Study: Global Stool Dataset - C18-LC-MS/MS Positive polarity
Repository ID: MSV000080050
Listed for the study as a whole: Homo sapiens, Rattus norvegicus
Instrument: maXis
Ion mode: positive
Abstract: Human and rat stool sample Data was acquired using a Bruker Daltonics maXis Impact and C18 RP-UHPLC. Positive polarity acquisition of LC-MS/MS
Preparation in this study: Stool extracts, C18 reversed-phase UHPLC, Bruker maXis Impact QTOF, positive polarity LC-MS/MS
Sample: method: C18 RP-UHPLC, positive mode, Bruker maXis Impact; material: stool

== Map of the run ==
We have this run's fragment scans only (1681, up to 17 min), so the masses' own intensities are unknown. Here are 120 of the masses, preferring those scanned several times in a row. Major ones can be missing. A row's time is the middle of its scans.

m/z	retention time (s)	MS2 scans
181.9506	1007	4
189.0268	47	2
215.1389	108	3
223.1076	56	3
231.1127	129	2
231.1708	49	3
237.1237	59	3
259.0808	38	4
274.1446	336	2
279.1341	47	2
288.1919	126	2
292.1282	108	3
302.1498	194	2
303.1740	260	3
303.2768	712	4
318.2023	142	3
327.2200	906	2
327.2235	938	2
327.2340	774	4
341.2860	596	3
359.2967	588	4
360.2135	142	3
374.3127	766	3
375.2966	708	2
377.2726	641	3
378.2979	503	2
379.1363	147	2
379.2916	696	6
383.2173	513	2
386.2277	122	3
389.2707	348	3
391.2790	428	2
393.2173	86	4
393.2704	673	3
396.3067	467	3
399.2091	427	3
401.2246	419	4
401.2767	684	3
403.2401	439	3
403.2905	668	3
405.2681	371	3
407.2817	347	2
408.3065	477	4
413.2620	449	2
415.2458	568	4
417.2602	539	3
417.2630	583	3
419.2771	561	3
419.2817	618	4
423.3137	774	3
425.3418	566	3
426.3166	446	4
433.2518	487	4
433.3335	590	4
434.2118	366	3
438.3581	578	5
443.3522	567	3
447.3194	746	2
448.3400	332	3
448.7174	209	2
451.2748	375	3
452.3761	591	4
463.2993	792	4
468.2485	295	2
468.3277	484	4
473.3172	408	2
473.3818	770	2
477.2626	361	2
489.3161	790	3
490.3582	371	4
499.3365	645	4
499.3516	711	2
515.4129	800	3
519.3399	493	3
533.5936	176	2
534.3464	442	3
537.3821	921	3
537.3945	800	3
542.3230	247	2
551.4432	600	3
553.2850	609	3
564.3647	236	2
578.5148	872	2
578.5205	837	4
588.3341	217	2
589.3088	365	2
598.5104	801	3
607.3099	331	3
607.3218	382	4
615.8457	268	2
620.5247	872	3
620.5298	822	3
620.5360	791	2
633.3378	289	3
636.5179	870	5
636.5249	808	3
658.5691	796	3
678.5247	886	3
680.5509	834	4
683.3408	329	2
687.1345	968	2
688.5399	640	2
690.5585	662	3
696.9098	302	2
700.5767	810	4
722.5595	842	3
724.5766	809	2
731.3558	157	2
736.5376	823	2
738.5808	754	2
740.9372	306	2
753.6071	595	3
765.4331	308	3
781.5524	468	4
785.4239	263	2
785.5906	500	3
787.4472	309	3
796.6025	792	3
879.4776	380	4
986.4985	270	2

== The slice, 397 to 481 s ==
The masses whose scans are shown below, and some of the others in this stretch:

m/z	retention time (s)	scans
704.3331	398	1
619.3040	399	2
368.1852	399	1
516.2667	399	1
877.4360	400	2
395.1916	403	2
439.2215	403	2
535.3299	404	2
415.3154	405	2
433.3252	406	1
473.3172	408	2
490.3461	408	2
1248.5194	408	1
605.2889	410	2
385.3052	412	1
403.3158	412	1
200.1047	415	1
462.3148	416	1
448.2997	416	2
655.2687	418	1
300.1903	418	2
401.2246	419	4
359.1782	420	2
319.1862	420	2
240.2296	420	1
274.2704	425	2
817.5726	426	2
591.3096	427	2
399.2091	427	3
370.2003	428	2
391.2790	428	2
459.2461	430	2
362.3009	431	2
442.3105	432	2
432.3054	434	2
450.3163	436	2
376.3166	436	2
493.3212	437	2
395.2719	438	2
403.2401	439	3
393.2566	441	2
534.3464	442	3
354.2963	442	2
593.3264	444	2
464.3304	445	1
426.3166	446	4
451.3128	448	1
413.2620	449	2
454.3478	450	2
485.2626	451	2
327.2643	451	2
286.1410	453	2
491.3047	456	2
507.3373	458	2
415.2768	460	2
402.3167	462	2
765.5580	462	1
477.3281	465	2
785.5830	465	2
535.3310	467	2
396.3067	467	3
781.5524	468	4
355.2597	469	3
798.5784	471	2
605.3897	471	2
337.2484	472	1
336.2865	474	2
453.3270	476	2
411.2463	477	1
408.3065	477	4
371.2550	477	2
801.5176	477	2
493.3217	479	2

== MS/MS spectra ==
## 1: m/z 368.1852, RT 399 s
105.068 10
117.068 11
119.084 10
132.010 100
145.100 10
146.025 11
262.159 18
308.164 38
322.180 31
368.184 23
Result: C19H30NO4S+; most likely C19H29NO4S as [M+H]+. No structure assigned. Estimated probability 0.89.
Peak formulas, by exact mass:
- 105.068 = C8H9+
- 119.084 = C9H11+
- 132.010 = C4H6NO2S+
- 145.100 = C11H13+
- 262.159 = C19H20N+

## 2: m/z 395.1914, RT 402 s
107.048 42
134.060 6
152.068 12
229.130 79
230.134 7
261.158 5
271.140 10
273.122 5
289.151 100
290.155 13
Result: C23H27N2O4+; most likely C23H26N2O4 as [M+H]+. No structure assigned.

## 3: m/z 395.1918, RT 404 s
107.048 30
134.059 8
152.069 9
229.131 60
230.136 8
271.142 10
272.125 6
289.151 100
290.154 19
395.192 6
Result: C23H27N2O4+; most likely C23H26N2O4 as [M+H]+. No structure assigned.

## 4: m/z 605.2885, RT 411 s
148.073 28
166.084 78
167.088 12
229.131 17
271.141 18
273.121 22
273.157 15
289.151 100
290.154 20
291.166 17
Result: C33H41N4O7+; most likely C33H40N4O7 as [M+H]+. No structure assigned. Estimated probability 0.71. Likely class: Tetrapyrroles and derivatives.
Peak formulas, by exact mass:
- 271.141 = C11H19N4O4+
- 291.166 = C11H23N4O5+

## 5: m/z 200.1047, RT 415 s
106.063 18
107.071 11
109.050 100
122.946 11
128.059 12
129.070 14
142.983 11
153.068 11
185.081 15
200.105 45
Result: C13H14NO+; most likely C13H13NO as [M+H]+. No structure assigned. A better scan would help confirm this. Estimated probability 0.88.
Peak formulas, by exact mass:
- 129.070 = C10H9+
- 153.068 = C12H9+

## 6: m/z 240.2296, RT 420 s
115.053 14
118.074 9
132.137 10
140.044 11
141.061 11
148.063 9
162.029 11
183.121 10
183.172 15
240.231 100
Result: Best ion formula, uncertain: C15H30NO+. A better scan would help confirm this.

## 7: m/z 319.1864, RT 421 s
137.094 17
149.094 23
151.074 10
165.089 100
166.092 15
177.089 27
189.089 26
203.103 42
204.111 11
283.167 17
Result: C19H27O4+; most likely C19H26O4 as [M+H]+. No structure assigned. Some main peaks are unassigned, so the spectrum may be mixed.

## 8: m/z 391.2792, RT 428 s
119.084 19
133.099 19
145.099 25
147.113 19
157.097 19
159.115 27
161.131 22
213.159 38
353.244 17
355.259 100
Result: Composition C24H39O4+; not identified further. Some main peaks are unassigned, so the spectrum may be mixed.

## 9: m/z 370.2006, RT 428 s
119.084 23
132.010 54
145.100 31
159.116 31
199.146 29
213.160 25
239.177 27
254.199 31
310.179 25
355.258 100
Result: Best ion formula, uncertain: C19H32NO4S+. A better scan would help confirm this. Estimated probability 0.76.
Peak formulas, by exact mass:
- 119.084 = C9H11+
- 132.010 = C4H6NO2S+
- 145.100 = C11H13+
- 159.116 = C12H15+
- 199.146 = C15H19+
- 239.177 = C18H23+

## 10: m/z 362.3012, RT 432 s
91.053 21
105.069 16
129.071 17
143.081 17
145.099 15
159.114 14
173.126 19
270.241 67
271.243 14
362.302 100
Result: Best ion formula, uncertain: C23H40NO2+. A better scan would help confirm this.

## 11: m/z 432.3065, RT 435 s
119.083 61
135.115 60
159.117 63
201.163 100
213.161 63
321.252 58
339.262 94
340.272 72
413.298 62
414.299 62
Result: Composition C26H42NO4+; not identified further. Some main peaks are unassigned, so the spectrum may be mixed.

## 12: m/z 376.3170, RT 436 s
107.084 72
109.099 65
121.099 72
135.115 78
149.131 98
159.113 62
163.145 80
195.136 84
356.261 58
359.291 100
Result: Best ion formula, uncertain: C24H42NO2+. A better scan would help confirm this. Some main peaks are unassigned, so the spectrum may be mixed.

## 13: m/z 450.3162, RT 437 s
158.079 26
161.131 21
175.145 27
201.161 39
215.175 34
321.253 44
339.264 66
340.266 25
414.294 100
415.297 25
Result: Composition C26H44NO5+; not identified further.

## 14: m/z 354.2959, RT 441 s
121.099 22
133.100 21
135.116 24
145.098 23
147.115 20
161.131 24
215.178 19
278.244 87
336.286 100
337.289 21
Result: Composition C21H40NO3+; not identified further.

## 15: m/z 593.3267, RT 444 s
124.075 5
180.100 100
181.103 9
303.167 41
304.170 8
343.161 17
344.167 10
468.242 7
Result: Best ion formula, uncertain: C33H45N4O6+. A better scan would help confirm this. Estimated probability 0.50.
Peak formulas, by exact mass:
- 124.075 = C7H10NO+
- 343.161 = C14H23N4O6+
- 344.167 = C23H22NO2+
- 468.242 = C27H34NO6+
Candidates for C33H44N4O6 [M+H]+, with the chance of each:
- Urobilinogen, CCC1=C(C)C(Cc2[nH]c(Cc3[nH]c(CC4NC(=O)C(C)=C4CC)c(C)c3CCC(=O)O)c(CCC(=O)O)c2C)NC1=O 0.21
- other 0.79

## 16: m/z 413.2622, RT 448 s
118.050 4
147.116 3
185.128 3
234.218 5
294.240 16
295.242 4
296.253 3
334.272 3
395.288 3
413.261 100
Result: Best ion formula, uncertain: C24H38NaO4+. A better scan would help confirm this.

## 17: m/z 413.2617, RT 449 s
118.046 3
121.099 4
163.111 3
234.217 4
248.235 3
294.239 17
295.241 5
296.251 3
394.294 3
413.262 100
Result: Best ion formula, uncertain: C24H38NaO4+. A better scan would help confirm this.

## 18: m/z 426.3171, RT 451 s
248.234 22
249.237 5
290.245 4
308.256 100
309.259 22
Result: Best ion formula, uncertain: C24H44NO5+. A better scan would help confirm this. Estimated probability 0.51.
Peak formulas, by exact mass:
- 248.234 = C17H30N+
- 308.256 = C19H34NO2+

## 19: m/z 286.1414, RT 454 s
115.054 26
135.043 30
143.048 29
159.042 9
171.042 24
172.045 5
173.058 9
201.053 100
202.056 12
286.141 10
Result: Best ion formula, uncertain: C17H20NO3+. A better scan would help confirm this. Estimated probability 0.57.
Peak formulas, by exact mass:
- 115.054 = C9H7+
- 135.043 = C8H7O2+
- 143.048 = C10H7O+
- 159.042 = C10H7O2+
- 171.042 = C11H7O2+
- 173.058 = C11H9O2+
- 201.053 = C12H9O3+
- 286.141 = C17H20NO3+ (precursor)

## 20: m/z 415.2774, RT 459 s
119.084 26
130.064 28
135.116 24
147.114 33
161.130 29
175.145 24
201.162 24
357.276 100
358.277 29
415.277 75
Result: [M+Na]+ of C24H40O4; probably ChenoDeoxyCholic acid, CC(CCC(=O)O)C1CCC2C3C(O)CC4CC(O)CCC4(C)C3CCC12C or a near isomer. Estimated probability 0.76. Likely class: Steroids and steroid derivatives. A better scan would help confirm this.
Candidates for C24H40O4 [M+Na]+, with the chance of each:
- ChenoDeoxyCholic acid, CC(CCC(=O)O)C1CCC2C3C(O)CC4CC(O)CCC4(C)C3CCC12C 0.22
- Deoxycholic acid, CC(CCC(=O)O)C1CCC2C3CCC4CC(O)CCC4(C)C3CC(O)C12C 0.06
- Hyodeoxycholic acid, CC(CCC(=O)O)C1CCC2C3CC(O)C4CC(O)CCC4(C)C3CCC12C 0.03
- other 0.69

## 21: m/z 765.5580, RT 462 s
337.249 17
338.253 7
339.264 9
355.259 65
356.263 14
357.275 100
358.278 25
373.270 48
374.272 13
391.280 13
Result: Best ion formula, uncertain: C48H77O7+. Estimated probability 0.76.
Peak formulas, by exact mass:
- 337.249 = C24H33O+
- 339.264 = C24H35O+
- 355.259 = C24H35O2+
- 357.275 = C24H37O2+
- 373.270 = C24H37O3+
- 391.280 = C24H39O4+

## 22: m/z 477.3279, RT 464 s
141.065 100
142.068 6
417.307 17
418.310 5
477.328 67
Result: Best ion formula, uncertain: C27H45N2O5+. A better scan would help confirm this. Estimated probability 0.69.
Peak formulas, by exact mass:
- 141.065 = C6H9N2O2+
- 417.307 = C25H41N2O3+
- 477.328 = C27H45N2O5+ (precursor)

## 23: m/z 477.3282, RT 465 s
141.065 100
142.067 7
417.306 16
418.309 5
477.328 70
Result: Best ion formula, uncertain: C27H45N2O5+. A better scan would help confirm this. Estimated probability 0.72.
Peak formulas, by exact mass:
- 141.065 = C6H9N2O2+
- 417.306 = C25H41N2O3+
- 477.328 = C27H45N2O5+ (precursor)

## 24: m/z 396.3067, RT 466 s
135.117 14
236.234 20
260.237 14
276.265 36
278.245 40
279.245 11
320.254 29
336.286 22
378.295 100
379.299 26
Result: Best ion formula, uncertain: C23H42NO4+. A better scan would help confirm this.

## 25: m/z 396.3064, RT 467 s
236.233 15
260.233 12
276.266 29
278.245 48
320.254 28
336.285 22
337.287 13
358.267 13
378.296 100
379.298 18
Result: Best ion formula, uncertain: C23H42NO4+. A better scan would help confirm this. Estimated probability 0.74.
Peak formulas, by exact mass:
- 276.266 = C19H34N+
- 278.245 = C18H32NO+
- 378.296 = C23H40NO3+

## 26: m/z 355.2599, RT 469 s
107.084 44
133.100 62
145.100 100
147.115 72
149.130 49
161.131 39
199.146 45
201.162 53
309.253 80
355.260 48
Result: C24H35O2+; most likely C24H38O4 as [M+H-2H2O]+. No structure assigned. Estimated probability 0.78. Likely class: Steroids and steroid derivatives. A better scan would help confirm this.
Peak formulas, by exact mass:
- 107.084 = C8H11+
- 133.100 = C10H13+
- 145.100 = C11H13+
- 161.131 = C12H17+
- 199.146 = C15H19+
- 201.162 = C15H21+
- 355.260 = C24H35O2+ (precursor)
Candidates for C24H38O4 [M+H-2H2O]+, with the chance of each:
- 12-Ketolithocholic acid, CC(CCC(=O)O)C1CCC2C3CCC4CC(O)CCC4(C)C3CC(=O)C12C 0.36
- other 0.64

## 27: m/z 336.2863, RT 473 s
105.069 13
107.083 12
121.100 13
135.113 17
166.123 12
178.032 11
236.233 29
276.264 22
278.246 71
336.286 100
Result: Best ion formula, uncertain: C21H38NO2+. A better scan would help confirm this. Estimated probability 0.74.
Peak formulas, by exact mass:
- 105.069 = C8H9+
- 121.100 = C9H13+
- 166.123 = C10H16NO+
- 278.246 = C18H32NO+
- 336.286 = C21H38NO2+ (precursor)

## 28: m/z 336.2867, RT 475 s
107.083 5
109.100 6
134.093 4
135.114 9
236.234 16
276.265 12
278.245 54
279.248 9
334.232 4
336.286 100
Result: Best ion formula, uncertain: C21H38NO2+. A better scan would help confirm this. Estimated probability 0.77.
Peak formulas, by exact mass:
- 109.100 = C8H13+
- 278.245 = C18H32NO+
- 336.286 = C21H38NO2+ (precursor)

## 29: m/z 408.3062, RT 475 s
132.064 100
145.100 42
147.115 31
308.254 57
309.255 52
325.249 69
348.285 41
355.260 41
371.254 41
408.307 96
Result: Best ion formula, uncertain: C24H42NO4+. A better scan would help confirm this. Estimated probability 0.76.
Peak formulas, by exact mass:
- 145.100 = C11H13+
- 147.115 = C11H15+
- 309.255 = C23H33+
- 325.249 = C23H33O+
- 355.260 = C24H35O2+
- 408.307 = C24H42NO4+ (precursor)

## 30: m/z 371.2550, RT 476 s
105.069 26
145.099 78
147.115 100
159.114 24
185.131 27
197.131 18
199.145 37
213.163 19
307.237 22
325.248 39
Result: Composition C24H35O3+; not identified further.

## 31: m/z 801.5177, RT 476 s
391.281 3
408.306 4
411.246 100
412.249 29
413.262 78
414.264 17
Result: Best ion formula, uncertain: C48H72NaO8+. What was isolated is the M+2 isotope of that ion. Estimated probability 0.80.

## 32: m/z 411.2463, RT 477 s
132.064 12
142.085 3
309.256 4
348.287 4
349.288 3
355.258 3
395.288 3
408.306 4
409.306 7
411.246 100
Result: Best ion formula, uncertain: C24H36NaO4+. A better scan would help confirm this.

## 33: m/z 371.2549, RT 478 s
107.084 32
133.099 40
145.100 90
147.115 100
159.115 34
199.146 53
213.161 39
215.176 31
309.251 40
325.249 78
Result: Best ion formula, uncertain: C24H35O3+. Estimated probability 0.85. Likely class: Steroids and steroid derivatives. A better scan would help confirm this.
Peak formulas, by exact mass:
- 107.084 = C8H11+
- 145.100 = C11H13+
- 147.115 = C11H15+
- 159.115 = C12H15+
- 199.146 = C15H19+
- 325.249 = C23H33O+

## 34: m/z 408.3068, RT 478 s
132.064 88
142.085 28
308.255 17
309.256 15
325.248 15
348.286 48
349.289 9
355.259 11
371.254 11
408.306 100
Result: Best ion formula, uncertain: C24H42NO4+. A better scan would help confirm this. Estimated probability 0.67.
Peak formulas, by exact mass:
- 308.255 = C19H34NO2+
- 309.256 = C23H33+
- 348.286 = C22H38NO2+
- 355.259 = C24H35O2+
- 408.306 = C24H42NO4+ (precursor)

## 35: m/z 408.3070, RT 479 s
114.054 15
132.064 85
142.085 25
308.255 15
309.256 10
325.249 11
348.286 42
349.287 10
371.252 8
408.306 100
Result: Best ion formula, uncertain: C24H42NO4+. A better scan would help confirm this. Estimated probability 0.64.
Peak formulas, by exact mass:
- 308.255 = C19H34NO2+
- 309.256 = C23H33+
- 325.249 = C23H33O+
- 348.286 = C22H38NO2+
- 408.306 = C24H42NO4+ (precursor)

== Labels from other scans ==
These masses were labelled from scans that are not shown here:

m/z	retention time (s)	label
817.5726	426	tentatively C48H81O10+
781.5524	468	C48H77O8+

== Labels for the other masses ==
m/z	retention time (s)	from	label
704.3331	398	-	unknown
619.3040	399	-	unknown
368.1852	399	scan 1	probably C19H29NO4S [M+H]+
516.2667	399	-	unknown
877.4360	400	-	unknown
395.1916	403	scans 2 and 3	probably C23H26N2O4 [M+H]+
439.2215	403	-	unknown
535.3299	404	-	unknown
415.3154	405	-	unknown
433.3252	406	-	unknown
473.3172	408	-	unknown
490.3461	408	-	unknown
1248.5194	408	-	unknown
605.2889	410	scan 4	probably C33H40N4O7 [M+H]+
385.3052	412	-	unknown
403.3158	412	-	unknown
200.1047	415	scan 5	probably C13H13NO [M+H]+
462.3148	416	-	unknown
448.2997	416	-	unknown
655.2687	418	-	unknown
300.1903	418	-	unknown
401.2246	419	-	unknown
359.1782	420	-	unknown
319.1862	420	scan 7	probably C19H26O4 [M+H]+ (the spectrum may be mixed)
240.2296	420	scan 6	tentatively C15H30NO+
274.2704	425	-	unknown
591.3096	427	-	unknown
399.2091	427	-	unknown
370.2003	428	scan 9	tentatively C19H32NO4S+
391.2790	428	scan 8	probably C24H39O4+ (the spectrum may be mixed)
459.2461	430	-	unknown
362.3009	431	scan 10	tentatively C23H40NO2+
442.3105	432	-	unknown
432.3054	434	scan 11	probably C26H42NO4+ (the spectrum may be mixed)
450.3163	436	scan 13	probably C26H44NO5+
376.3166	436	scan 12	tentatively C24H42NO2+ (the spectrum may be mixed)
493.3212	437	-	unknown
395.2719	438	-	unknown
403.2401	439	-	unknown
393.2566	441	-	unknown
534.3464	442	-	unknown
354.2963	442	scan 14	probably C21H40NO3+
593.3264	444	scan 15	tentatively C33H45N4O6+
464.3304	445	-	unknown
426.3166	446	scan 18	tentatively C24H44NO5+
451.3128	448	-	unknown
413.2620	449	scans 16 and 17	tentatively C24H38NaO4+
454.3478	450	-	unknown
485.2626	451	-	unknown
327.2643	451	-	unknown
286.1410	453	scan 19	tentatively C17H20NO3+
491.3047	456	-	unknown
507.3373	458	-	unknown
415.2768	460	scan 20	likely ChenoDeoxyCholic acid or an isomer, C24H40O4 [M+Na]+
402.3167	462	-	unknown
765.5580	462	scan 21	tentatively C48H77O7+
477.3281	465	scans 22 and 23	tentatively C27H45N2O5+
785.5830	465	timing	probably [2M+H]+ of the molecule that gives 415.2768 (likely ChenoDeoxyCholic acid or an isomer)
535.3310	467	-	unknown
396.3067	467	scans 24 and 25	tentatively C23H42NO4+
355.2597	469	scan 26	probably C24H38O4 [M+H-2H2O]+
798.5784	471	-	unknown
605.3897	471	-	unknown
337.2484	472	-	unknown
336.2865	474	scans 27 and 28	tentatively C21H38NO2+
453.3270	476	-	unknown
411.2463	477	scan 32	tentatively C24H36NaO4+
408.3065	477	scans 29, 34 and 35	tentatively C24H42NO4+
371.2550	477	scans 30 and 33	probably C24H35O3+
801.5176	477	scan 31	perhaps an isotope peak of C48H72NaO8+
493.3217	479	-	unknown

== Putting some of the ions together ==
- At 460 s, 2 masses probably come from one molecule, likely ChenoDeoxyCholic acid or an isomer (C24H40O4): 415.2768 [M+Na]+ and 785.5830 [2M+H]+.